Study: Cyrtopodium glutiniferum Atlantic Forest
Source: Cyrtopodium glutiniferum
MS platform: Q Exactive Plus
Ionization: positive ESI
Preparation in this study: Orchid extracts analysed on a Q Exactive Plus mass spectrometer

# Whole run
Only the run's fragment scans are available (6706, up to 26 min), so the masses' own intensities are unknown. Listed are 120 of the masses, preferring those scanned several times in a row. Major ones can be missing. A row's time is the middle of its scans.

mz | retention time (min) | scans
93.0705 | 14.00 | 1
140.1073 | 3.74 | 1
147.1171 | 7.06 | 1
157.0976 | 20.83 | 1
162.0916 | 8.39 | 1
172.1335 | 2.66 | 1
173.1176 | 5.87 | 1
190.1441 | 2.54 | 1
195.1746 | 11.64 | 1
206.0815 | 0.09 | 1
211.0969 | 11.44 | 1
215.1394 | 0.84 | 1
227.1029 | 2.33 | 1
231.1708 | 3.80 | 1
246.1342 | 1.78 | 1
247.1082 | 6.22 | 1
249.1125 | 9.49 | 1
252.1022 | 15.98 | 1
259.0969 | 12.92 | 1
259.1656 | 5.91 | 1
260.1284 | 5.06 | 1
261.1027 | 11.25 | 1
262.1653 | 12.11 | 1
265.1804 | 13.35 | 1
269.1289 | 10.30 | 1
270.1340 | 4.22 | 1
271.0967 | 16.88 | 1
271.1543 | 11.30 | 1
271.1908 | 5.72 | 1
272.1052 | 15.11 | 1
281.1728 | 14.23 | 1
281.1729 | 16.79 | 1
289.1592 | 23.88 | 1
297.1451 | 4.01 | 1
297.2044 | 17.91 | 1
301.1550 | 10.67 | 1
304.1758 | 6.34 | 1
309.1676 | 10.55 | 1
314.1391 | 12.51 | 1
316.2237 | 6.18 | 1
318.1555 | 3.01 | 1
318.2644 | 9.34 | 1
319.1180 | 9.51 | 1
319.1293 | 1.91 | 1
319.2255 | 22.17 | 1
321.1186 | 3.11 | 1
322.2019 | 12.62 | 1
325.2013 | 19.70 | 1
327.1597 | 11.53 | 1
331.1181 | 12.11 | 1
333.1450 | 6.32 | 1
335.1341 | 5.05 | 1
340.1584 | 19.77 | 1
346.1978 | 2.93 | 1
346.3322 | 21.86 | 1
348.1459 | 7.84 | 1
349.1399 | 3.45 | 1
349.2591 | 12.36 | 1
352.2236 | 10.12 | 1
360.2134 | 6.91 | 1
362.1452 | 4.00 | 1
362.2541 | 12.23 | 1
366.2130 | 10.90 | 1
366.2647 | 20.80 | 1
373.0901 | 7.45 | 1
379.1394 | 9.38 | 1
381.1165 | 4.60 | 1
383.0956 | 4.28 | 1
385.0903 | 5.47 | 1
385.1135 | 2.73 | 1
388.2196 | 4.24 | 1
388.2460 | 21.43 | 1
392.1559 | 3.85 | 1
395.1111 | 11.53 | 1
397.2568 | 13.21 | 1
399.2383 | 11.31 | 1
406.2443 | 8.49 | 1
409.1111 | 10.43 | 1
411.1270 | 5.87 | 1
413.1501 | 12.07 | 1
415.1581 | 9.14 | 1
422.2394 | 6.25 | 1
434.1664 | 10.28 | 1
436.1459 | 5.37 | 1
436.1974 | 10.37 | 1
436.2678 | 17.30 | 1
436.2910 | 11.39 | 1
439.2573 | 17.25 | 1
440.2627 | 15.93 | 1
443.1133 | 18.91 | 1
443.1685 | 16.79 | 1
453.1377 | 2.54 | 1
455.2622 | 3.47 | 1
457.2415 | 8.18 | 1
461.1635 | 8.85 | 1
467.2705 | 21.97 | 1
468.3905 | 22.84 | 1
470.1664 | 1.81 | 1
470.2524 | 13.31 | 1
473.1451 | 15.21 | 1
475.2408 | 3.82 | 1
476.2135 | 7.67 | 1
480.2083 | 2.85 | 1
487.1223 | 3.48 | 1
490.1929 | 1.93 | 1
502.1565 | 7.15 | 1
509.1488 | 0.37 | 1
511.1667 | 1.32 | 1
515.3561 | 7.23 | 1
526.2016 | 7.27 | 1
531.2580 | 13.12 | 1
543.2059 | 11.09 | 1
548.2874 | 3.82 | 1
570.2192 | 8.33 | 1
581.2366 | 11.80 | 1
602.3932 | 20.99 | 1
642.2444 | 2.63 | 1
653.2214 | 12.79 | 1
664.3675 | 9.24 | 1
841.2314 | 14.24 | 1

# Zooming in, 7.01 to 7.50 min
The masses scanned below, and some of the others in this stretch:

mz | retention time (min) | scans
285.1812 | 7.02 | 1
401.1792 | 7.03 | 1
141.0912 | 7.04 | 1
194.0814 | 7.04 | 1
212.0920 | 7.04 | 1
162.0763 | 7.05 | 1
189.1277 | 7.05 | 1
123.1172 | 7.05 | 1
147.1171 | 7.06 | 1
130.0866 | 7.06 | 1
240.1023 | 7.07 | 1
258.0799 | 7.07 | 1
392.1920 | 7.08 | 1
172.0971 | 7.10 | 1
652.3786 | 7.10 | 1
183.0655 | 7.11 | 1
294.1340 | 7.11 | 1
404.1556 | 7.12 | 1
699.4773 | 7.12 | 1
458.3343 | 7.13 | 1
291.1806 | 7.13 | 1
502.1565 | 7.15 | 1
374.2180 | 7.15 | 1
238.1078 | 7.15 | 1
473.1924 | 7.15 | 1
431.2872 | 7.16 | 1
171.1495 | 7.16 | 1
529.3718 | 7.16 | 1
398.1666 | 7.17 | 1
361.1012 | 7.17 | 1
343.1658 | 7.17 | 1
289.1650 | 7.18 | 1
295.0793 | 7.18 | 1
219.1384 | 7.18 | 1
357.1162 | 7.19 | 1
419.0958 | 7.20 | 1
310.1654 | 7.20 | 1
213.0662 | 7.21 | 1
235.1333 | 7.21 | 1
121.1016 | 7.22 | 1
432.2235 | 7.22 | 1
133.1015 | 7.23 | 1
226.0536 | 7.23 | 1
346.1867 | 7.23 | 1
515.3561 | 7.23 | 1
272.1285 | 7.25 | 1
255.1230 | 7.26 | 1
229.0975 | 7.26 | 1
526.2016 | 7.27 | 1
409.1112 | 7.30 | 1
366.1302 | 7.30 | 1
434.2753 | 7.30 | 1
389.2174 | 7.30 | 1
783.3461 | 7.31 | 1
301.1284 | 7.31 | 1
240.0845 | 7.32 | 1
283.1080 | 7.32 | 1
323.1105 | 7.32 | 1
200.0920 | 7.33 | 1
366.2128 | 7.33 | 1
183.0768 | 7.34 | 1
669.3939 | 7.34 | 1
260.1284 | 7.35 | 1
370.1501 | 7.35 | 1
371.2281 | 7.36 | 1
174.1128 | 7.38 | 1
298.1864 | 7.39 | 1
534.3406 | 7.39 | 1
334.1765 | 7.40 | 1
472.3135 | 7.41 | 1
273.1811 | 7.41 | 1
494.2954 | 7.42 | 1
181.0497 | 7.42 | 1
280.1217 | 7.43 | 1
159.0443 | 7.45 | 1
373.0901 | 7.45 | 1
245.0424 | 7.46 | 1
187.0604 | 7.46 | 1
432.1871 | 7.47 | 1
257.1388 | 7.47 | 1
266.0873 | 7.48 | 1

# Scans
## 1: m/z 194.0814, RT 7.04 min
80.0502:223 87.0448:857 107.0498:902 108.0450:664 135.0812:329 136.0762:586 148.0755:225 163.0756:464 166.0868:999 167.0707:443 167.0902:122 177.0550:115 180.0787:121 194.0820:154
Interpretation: The ion is C10H12NO3+.
Peaks: 80.0502: C5H6N+ (loss of C5H6O3); 87.0448: C4H7O2+ (loss of C6H5NO); 107.0498: C7H7O+ (loss of C3H5NO2); 108.0450: C6H6NO+ (loss of C4H6O2); 135.0812: C9H11O+ (loss of CHNO2); 136.0762: C8H10NO+ (loss of C2H2O2); 166.0868: C9H12NO2+ (loss of CO); 167.0707: C9H11O3+ (loss of HCN); 177.0550: C10H9O3+ (loss of NH3); 194.0820: C10H12NO3+ precursor

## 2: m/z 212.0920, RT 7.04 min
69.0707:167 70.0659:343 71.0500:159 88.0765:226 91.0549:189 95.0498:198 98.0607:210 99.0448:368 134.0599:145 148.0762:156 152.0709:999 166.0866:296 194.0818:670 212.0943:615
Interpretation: The ion is C10H14NO4+.
Peaks: 69.0707: C5H9+ (loss of C5H5NO4); 70.0659: C4H8N+ (loss of C6H6O4); 71.0500: C4H7O+ (loss of C6H7NO3); 88.0765: C4H10NO+ (loss of C6H4O3); 91.0549: C7H7+ (loss of C3H7NO4); 95.0498: C6H7O+ (loss of C4H7NO3); 98.0607: C5H8NO+ (loss of C5H6O3); 99.0448: C5H7O2+ (loss of C5H7NO2); 134.0599: C8H8NO+ (loss of C2H6O3); 148.0762: C9H10NO+ (loss of CH2O2 + H2O); 152.0709: C8H10NO2+ (loss of C2H4O2); 166.0866: C9H12NO2+ (loss of CH2O2); 194.0818: C10H12NO3+ (loss of H2O); 212.0943: C10H14NO4+ precursor

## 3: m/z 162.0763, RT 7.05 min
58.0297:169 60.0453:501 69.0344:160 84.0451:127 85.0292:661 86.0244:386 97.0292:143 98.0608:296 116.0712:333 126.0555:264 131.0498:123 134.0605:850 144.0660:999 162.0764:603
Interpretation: The ion is C6H12NO4+.
Peaks: 58.0297: C2H4NO+ (loss of C4H8O3); 60.0453: C2H6NO+ (loss of C4H6O3); 69.0344: C4H5O+ (loss of C2H7NO3); 84.0451: C4H6NO+ (loss of C2H6O3); 85.0292: C4H5O2+ (loss of C2H7NO2); 86.0244: C3H4NO2+ (loss of C3H8O2); 97.0292: C5H5O2+; 98.0608: C5H8NO+ (loss of CH2O2 + H2O); 116.0712: C5H10NO2+ (loss of CH2O2); 126.0555: C6H8NO2+ (loss of 2 H2O); 144.0660: C6H10NO3+ (loss of H2O); 162.0764: C6H12NO4+ precursor
Structure candidates, most likely first: 0.11 2-amino-3,4,5,6-tetrahydroxyhexanal, NC(C=O)C(O)C(O)C(O)CO as [M+H-H2O]+; 0.05 Glucosamine, NC1C(O)OC(CO)C(O)C1O as [M+H-H2O]+; 0.03 3-amino-2,3-dideoxy-scyllo-inosose, NC1CC(=O)C(O)C(O)C1O as [M+H]+; 0.81 not listed

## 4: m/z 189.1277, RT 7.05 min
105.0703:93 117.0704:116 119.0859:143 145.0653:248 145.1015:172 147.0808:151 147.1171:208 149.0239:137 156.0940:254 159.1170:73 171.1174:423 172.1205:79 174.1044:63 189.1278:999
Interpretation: The ion is C13H17O+.
Peaks: 105.0703: C8H9+ (loss of C5H8O); 117.0704: C9H9+ (loss of C4H8O); 119.0859: C9H11+ (loss of C4H6O); 145.0653: C10H9O+ (loss of C3H8); 145.1015: C11H13+ (loss of C2H4O); 147.0808: C10H11O+ (loss of C3H6); 147.1171: C11H15+ (loss of C2H2O); 156.0940: C12H12+•; 159.1170: C12H15+ (loss of CH2O); 171.1174: C13H15+ (loss of H2O); 174.1044: C12H14O+•; 189.1278: C13H17O+ precursor

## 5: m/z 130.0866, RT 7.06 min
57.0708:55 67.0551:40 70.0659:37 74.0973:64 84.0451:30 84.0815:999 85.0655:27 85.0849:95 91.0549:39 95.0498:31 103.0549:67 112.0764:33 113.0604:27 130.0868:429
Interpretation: The ion is C6H12NO2+.
Peaks: 57.0708: C4H9+ (loss of C2H3NO2); 67.0551: C5H7+ (loss of CH5NO2); 74.0973: C4H12N+ (loss of C2O2); 84.0815: C5H10N+ (loss of CH2O2); 130.0868: C6H12NO2+ precursor

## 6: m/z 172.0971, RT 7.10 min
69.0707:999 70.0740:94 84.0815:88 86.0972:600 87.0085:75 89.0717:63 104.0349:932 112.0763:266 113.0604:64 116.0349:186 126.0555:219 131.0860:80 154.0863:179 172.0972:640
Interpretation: The ion is C8H14NO3+. Possibly formed in the source.
Peaks: 69.0707: C5H9+ (loss of C3H5NO3); 84.0815: C5H10N+ (loss of C3H4O3); 86.0972: C5H12N+ (loss of C3H2O3); 87.0085: C3H3O3+ (loss of C5H11N); 104.0349: C3H6NO3+ (loss of C5H8); 112.0763: C6H10NO+ (loss of C2H4O2); 113.0604: C6H9O2+ (loss of C2H5NO); 116.0349: C4H6NO3+ (loss of C4H8); 126.0555: C6H8NO2+ (loss of C2H6O); 154.0863: C8H12NO2+ (loss of H2O); 172.0972: C8H14NO3+ precursor

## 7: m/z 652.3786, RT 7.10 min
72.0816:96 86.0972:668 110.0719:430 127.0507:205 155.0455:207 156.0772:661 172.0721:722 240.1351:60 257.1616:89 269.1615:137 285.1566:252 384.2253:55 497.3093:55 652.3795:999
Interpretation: Ion C29H50N9O8+, likely [M+H]+ of C29H49N9O8; structure open.
Peaks: 72.0816: C4H10N+; 86.0972: C5H12N+; 110.0719: C5H8N3+; 127.0507: C5H7N2O2+; 155.0455: C6H7N2O3+; 156.0772: C6H10N3O2+; 172.0721: C6H10N3O3+; 240.1351: C11H18N3O3+; 257.1616: C11H21N4O3+; 384.2253: C17H30N5O5+; 652.3795: C29H50N9O8+ precursor

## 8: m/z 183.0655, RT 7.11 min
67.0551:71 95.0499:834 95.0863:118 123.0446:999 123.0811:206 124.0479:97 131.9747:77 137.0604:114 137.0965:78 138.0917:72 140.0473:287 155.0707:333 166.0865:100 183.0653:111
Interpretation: Ion C9H11O4+, likely [M+H]+ of C9H10O4; structure open.
Peaks: 67.0551: C5H7+ (loss of C4H4O4); 95.0499: C6H7O+ (loss of C3H4O3); 95.0863: C7H11+ (loss of C2O4); 123.0446: C7H7O2+ (loss of C2H4O2); 137.0604: C8H9O2+ (loss of CH2O2); 140.0473: C7H8O3+•; 155.0707: C8H11O3+ (loss of CO); 183.0653: C9H11O4+ precursor
Structure candidates for C9H10O4 [M+H]+, most likely first: 0.14 Syringaldehyde, COc1cc(C=O)cc(OC)c1O; 0.03 5-hydroxy-2,4-dimethoxybenzaldehyde, COc1cc(OC)c(C=O)cc1O; 0.03 4-hydroxy-2,5-dimethoxybenzaldehyde, COc1cc(C=O)c(OC)cc1O; 0.80 not listed

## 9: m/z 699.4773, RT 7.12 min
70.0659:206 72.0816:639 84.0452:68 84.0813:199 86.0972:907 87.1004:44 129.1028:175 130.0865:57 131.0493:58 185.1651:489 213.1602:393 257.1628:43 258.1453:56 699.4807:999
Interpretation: Ion C33H63N8O8+, likely [M+H]+ of C33H62N8O8; structure open. Likely class: Carboxylic acids and derivatives.
Peaks: 70.0659: C4H8N+; 72.0816: C4H10N+; 84.0452: C4H6NO+; 84.0813: C5H10N+; 86.0972: C5H12N+; 129.1028: C6H13N2O+; 130.0865: C6H12NO2+; 131.0493: C9H7O+; 185.1651: C10H21N2O+; 213.1602: C11H21N2O2+; 257.1628: C11H21N4O3+; 699.4807: C33H63N8O8+ precursor

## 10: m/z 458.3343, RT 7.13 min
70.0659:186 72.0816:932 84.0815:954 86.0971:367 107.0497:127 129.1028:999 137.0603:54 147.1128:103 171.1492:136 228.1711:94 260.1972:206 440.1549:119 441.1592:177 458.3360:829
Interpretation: Ion C22H44N5O5+, likely [M+H]+ of C22H43N5O5; structure open.
Peaks: 70.0659: C4H8N+; 72.0816: C4H10N+; 84.0815: C5H10N+; 86.0971: C5H12N+; 107.0497: C7H7O+; 129.1028: C6H13N2O+; 137.0603: C8H9O2+; 147.1128: C6H15N2O2+; 171.1492: C9H19N2O+; 228.1711: C11H22N3O2+; 458.3360: C22H44N5O5+ precursor

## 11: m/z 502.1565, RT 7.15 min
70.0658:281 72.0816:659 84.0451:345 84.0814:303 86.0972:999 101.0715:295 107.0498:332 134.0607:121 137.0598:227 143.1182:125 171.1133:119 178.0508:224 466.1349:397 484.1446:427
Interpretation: Ion C21H28NO13+, likely [M+H]+ of C21H27NO13; structure open.
Peaks: 70.0658: C4H8N+; 72.0816: C4H10N+; 84.0451: C4H6NO+; 84.0814: C5H10N+; 86.0972: C5H12N+; 107.0498: C7H7O+; 134.0607: C8H8NO+; 137.0598: C8H9O2+; 178.0508: C9H8NO3+

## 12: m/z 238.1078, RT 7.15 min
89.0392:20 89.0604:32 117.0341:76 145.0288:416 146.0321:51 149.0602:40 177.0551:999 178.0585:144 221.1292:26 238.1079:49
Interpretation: The ion is C12H16NO4+. Likely class: Cinnamic acids and derivatives.
Peaks: 117.0341: C8H5O+ (loss of C4H11NO3); 145.0288: C9H5O2+; 149.0602: C9H9O2+ (loss of C3H7NO2); 177.0551: C10H9O3+ (loss of C2H7NO); 238.1079: C12H16NO4+ precursor

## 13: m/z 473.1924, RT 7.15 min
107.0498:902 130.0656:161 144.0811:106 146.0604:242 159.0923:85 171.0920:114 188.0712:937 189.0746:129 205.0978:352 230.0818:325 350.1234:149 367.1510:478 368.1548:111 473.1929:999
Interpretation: Ion C24H29N2O8+, likely [M+H]+ of C24H28N2O8; structure open.
Peaks: 107.0498: C7H7O+; 130.0656: C9H8N+; 144.0811: C10H10N+; 146.0604: C9H8NO+; 159.0923: C10H11N2+; 171.0920: C11H11N2+; 188.0712: C11H10NO2+; 205.0978: C11H13N2O2+; 230.0818: C13H12NO3+; 367.1510: C17H23N2O7+ (loss of C7H6O); 473.1929: C24H29N2O8+ precursor

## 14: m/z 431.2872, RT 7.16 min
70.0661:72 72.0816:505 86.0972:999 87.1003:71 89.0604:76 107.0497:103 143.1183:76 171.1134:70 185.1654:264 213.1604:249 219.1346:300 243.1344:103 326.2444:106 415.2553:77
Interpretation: Ion C20H39N4O6+, likely [M+H]+ of C20H38N4O6; structure open. Likely class: Polypeptides.
Peaks: 70.0661: C4H8N+; 72.0816: C4H10N+; 86.0972: C5H12N+; 89.0604: C4H9O2+; 107.0497: C7H7O+; 143.1183: C7H15N2O+; 171.1134: C8H15N2O2+; 185.1654: C10H21N2O+; 213.1604: C11H21N2O2+; 219.1346: C9H19N2O4+; 243.1344: C11H19N2O4+ (loss of C9H20N2O2)

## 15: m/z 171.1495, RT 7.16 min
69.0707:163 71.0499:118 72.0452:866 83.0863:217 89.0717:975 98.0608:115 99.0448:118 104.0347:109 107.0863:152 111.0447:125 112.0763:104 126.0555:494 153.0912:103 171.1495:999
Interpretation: Ion C9H19N2O+, likely [M+H]+ of C9H18N2O; structure open.
Peaks: 69.0707: C5H9+ (loss of C4H10N2O); 71.0499: C4H7O+ (loss of C5H12N2); 72.0452: C3H6NO+ (loss of C6H13N); 83.0863: C6H11+ (loss of C3H8N2O); 89.0717: C3H9N2O+ (loss of C6H10); 98.0608: C5H8NO+ (loss of C4H11N); 107.0863: C8H11+; 112.0763: C6H10NO+ (loss of C3H9N); 171.1495: C9H19N2O+ precursor
Structure candidates for C9H18N2O [M+H]+, most likely first: 0.19 3-Cyclohexyl-1,1-dimethylurea, CN(C)C(=O)NC1CCCCC1; 0.81 not listed

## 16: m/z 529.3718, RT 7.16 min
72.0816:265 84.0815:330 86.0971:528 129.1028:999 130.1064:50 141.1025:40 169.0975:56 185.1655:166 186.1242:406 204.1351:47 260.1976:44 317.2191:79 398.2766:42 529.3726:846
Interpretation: Ion C25H49N6O6+, likely [M+H]+ of C25H48N6O6; structure open. Likely class: Carboxylic acids and derivatives.
Peaks: 72.0816: C4H10N+; 84.0815: C5H10N+; 86.0971: C5H12N+; 129.1028: C6H13N2O+; 141.1025: C7H13N2O+; 169.0975: C8H13N2O2+; 185.1655: C10H21N2O+; 186.1242: C8H16N3O2+; 204.1351: C8H18N3O3+; 260.1976: C12H26N3O3+; 317.2191: C14H29N4O4+; 529.3726: C25H49N6O6+ precursor

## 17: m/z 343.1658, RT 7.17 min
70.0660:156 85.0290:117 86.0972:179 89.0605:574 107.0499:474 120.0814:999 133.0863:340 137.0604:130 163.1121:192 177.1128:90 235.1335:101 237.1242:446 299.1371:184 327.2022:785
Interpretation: Ion C19H23N2O4+, likely [M+H]+ of C19H22N2O4; structure open. Likely class: Carboxylic acids and derivatives.
Peaks: 70.0660: C4H8N+; 85.0290: C4H5O2+; 86.0972: C5H12N+; 107.0499: C7H7O+; 120.0814: C8H10N+; 137.0604: C8H9O2+; 163.1121: C11H15O+ (loss of C8H8N2O3); 235.1335: C14H19O3+ (loss of C5H4N2O); 237.1242: C12H17N2O3+ (loss of C7H6O)

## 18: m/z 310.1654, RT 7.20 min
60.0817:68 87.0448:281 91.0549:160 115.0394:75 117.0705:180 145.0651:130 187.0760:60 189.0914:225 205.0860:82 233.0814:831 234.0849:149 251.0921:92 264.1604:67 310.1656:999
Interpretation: The ion is C16H24NO5+.
Peaks: 60.0817: C3H10N+; 87.0448: C4H7O2+; 91.0549: C7H7+; 115.0394: C5H7O3+ (loss of C11H17NO2); 117.0705: C9H9+ (loss of C7H15NO5); 145.0651: C10H9O+ (loss of C6H15NO4); 189.0914: C12H13O2+ (loss of C4H11NO3); 205.0860: C12H13O3+ (loss of C4H11NO2); 233.0814: C13H13O4+; 251.0921: C13H15O5+ (loss of C3H9N); 264.1604: C15H22NO3+ (loss of CH2O2); 310.1656: C16H24NO5+ precursor

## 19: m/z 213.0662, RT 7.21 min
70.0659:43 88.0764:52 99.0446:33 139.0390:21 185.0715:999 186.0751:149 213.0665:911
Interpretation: Ion C12H9N2O2+, likely [M+H]+ of C12H8N2O2; structure open.
Peaks: 185.0715: C11H9N2O+ (loss of CO); 213.0665: C12H9N2O2+ precursor
Structure candidates for C12H8N2O2 [M+H]+, most likely first: 0.24 9H-pyrido[3,4-b]indole-3-carboxylic acid, O=C(O)c1cc2c(cn1)[nH]c1ccccc12; 0.05 1,6-Phenazinediol, O=c1cccc2[nH]c3c(O)cccc3nc1-2; 0.71 not listed

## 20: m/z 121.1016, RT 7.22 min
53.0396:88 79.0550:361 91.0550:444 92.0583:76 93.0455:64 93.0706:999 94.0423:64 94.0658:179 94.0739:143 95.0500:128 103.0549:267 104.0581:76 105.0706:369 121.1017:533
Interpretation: The ion is C9H13+.
Peaks: 53.0396: C4H5+ (loss of C5H8); 79.0550: C6H7+ (loss of C3H6); 91.0550: C7H7+ (loss of C2H6); 93.0706: C7H9+ (loss of C2H4); 105.0706: C8H9+ (loss of CH4); 121.1017: C9H13+ precursor

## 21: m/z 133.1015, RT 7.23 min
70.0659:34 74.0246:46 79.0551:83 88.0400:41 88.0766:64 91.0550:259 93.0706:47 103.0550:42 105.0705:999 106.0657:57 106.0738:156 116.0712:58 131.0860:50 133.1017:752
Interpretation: The ion is C10H13+. Likely class: Benzene and substituted derivatives.
Peaks: 79.0551: C6H7+ (loss of C4H6); 91.0550: C7H7+ (loss of C3H6); 93.0706: C7H9+ (loss of C3H4); 103.0550: C8H7+ (loss of C2H6); 105.0705: C8H9+ (loss of C2H4); 133.1017: C10H13+ precursor

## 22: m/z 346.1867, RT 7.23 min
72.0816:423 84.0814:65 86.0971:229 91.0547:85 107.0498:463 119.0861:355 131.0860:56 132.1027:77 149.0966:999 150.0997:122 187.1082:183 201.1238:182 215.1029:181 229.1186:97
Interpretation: The ion is C16H28NO7+.
Peaks: 91.0547: C7H7+; 107.0498: C7H7O+; 119.0861: C9H11+; 131.0860: C10H11+; 149.0966: C10H13O+ (loss of C6H15NO6)

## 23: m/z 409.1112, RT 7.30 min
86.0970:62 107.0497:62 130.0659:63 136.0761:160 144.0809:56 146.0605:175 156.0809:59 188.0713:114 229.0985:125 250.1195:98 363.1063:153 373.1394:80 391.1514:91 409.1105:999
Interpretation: Losses from the precursor: CH2O2 to 363.1063. By mass alone: 146.0605 C9H8NO+, 136.0761 C8H10NO+, 130.0659 C9H8N+, 107.0497 C7H7O+, 86.0970 C5H12N+.

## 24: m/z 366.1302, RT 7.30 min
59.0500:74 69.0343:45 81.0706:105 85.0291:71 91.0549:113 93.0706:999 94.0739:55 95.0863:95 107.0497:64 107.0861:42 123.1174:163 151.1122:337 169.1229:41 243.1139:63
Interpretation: Candidate ion formulas, none certain: C16H20N3O7+, score 0.75. Top candidate: [M+H]+ of C16H19N3O7. Assuming C16H20N3O7+: assigned ions: 243.1139 C14H15N2O2+, 169.1229 C10H17O2+, 151.1122 C10H15O+, 123.1174 C9H15+, 107.0861 C8H11+, 107.0497 C7H7O+, 95.0863 C7H11+, 93.0706 C7H9+, 91.0549 C7H7+, 85.0291 C4H5O2+, 81.0706 C6H9+, 69.0343 C4H5O+, 59.0500 C3H7O+.

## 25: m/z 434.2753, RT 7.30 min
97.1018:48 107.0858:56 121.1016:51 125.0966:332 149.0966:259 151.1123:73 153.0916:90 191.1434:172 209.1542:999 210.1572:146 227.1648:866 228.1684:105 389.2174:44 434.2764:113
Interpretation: Ion C21H40NO8+, likely [M+NH4]+ of C21H36O8; structure open.
Peaks: 97.1018: C7H13+; 107.0858: C8H11+; 121.1016: C9H13+; 125.0966: C8H13O+; 149.0966: C10H13O+; 151.1123: C10H15O+; 153.0916: C9H13O2+; 191.1434: C13H19O+; 209.1542: C13H21O2+; 227.1648: C13H23O3+; 434.2764: C21H40NO8+ precursor

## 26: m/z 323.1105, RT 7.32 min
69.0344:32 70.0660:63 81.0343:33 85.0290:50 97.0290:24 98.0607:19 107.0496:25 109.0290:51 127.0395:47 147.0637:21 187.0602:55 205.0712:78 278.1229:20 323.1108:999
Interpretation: By mass alone: 127.0395 C6H7O3+, 109.0290 C6H5O2+, 107.0496 C7H7O+, 98.0607 C5H8NO+, 97.0290 C5H5O2+, 85.0290 C4H5O2+, 81.0343 C5H5O+, 70.0660 C4H8N+, 69.0344 C4H5O+.

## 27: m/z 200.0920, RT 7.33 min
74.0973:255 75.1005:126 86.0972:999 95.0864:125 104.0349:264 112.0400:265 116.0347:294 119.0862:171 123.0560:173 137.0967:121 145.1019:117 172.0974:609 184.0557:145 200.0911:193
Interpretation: The ion is C9H14NO4+.
Peaks: 86.0972: C5H12N+ (loss of C4H2O4); 95.0864: C7H11+ (loss of C2H3NO4); 104.0349: C3H6NO3+ (loss of C6H8O); 112.0400: C5H6NO2+ (loss of C4H8O2); 116.0347: C4H6NO3+ (loss of C5H8O); 172.0974: C8H14NO3+ (loss of CO); 200.0911: C9H14NO4+ precursor

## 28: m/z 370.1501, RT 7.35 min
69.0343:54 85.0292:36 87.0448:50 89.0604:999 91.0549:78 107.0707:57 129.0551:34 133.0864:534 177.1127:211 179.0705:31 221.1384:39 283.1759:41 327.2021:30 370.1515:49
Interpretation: Ion formula probably C17H24NO8+.
Peaks: 69.0343: C4H5O+; 87.0448: C4H7O2+; 89.0604: C4H9O2+; 91.0549: C7H7+; 107.0707: C4H11O3+; 133.0864: C6H13O3+; 177.1127: C8H17O4+ (loss of C9H7NO4); 370.1515: C17H24NO8+ precursor

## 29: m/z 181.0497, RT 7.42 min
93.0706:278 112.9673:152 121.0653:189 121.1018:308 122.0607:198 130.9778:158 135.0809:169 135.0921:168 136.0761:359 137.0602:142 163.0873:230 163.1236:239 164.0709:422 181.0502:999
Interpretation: Ion formula probably C9H9O4+. Possibly formed in the source.

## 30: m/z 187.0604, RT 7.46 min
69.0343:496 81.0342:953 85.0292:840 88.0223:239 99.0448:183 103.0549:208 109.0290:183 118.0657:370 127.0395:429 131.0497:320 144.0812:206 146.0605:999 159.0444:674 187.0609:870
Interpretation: The ion is C8H11O5+. A better scan would help confirm this.

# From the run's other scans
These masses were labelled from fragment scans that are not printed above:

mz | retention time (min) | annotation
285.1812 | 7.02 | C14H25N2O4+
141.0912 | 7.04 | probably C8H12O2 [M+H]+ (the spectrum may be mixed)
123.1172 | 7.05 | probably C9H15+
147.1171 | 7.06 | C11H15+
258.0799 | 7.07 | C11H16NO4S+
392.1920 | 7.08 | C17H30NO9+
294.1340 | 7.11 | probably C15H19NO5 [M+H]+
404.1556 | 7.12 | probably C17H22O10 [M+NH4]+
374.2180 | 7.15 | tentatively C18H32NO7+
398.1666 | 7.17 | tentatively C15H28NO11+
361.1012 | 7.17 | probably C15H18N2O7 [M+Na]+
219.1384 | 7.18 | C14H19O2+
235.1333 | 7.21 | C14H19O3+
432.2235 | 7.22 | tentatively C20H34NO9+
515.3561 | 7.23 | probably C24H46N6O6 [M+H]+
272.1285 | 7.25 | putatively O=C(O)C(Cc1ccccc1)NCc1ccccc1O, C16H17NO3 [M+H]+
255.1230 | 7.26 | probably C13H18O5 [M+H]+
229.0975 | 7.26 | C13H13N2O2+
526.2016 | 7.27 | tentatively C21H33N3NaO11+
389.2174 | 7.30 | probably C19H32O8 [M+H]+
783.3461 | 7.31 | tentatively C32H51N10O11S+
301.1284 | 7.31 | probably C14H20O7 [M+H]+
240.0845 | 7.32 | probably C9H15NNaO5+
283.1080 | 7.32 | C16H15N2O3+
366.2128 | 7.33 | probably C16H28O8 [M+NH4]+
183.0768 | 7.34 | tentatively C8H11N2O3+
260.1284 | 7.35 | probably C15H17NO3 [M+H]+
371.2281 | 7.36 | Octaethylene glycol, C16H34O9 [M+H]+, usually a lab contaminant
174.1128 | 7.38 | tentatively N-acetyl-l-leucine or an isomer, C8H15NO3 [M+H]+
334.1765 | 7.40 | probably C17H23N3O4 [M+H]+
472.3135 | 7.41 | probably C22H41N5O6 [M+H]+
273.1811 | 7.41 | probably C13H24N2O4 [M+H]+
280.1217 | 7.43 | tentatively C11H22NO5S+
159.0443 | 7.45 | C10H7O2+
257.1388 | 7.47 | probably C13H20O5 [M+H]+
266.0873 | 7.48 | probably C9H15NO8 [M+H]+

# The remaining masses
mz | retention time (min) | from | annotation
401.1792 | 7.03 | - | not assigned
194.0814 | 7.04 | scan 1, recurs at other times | C10H12NO3+ (perhaps background, or a peak's tail)
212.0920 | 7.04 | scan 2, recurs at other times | C10H14NO4+ (perhaps background, or a peak's tail)
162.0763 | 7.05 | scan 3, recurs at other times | C6H12NO4+ (perhaps background, or a peak's tail)
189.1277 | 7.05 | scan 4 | C13H17O+
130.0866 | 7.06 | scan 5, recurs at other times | C6H12NO2+ (perhaps background, or a peak's tail)
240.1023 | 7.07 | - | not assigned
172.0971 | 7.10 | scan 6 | C8H14NO3+
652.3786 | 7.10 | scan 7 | probably C29H49N9O8 [M+H]+
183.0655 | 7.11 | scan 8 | probably C9H10O4 [M+H]+
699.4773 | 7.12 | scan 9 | probably C33H62N8O8 [M+H]+
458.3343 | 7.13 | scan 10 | probably C22H43N5O5 [M+H]+
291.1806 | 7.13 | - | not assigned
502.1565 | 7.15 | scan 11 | probably C21H27NO13 [M+H]+
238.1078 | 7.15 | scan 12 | C12H16NO4+
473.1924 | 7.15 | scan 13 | probably C24H28N2O8 [M+H]+
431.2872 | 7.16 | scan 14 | probably C20H38N4O6 [M+H]+
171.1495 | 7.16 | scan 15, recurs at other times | probably C9H18N2O [M+H]+ (perhaps background, or a peak's tail)
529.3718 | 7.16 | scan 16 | probably C25H48N6O6 [M+H]+
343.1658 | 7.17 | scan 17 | probably C19H22N2O4 [M+H]+
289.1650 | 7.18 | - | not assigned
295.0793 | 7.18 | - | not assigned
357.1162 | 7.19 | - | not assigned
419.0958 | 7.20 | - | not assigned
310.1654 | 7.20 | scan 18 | C16H24NO5+
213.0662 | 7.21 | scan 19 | probably C12H8N2O2 [M+H]+
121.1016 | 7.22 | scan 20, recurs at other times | C9H13+ (perhaps background, or a peak's tail)
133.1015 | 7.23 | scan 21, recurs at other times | C10H13+ (perhaps background, or a peak's tail)
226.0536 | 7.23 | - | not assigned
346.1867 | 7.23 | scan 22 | C16H28NO7+
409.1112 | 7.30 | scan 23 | not assigned
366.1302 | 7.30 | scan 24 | not assigned
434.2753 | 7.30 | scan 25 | probably C21H36O8 [M+NH4]+
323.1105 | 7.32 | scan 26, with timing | probably [M+Na]+ of the molecule that gives 301.1284 (C14H20O7)
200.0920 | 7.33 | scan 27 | C9H14NO4+
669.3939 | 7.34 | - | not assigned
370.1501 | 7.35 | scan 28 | tentatively C17H24NO8+
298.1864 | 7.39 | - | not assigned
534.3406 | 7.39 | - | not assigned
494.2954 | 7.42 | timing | probably [M+Na]+ of the molecule that gives 472.3135 (C22H41N5O6)
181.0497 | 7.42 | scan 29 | tentatively C9H9O4+
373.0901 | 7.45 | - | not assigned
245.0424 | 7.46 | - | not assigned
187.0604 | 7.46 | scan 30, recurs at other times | probably C8H11O5+ (perhaps background, or a peak's tail)
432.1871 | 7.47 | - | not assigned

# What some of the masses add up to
- At 7.31 min, 2 masses probably come from one molecule, C14H20O7: 301.1284 [M+H]+ and 323.1105 [M+Na]+.
- At 7.41 min, 2 masses probably come from one molecule, C22H41N5O6: 472.3135 [M+H]+ and 494.2954 [M+Na]+.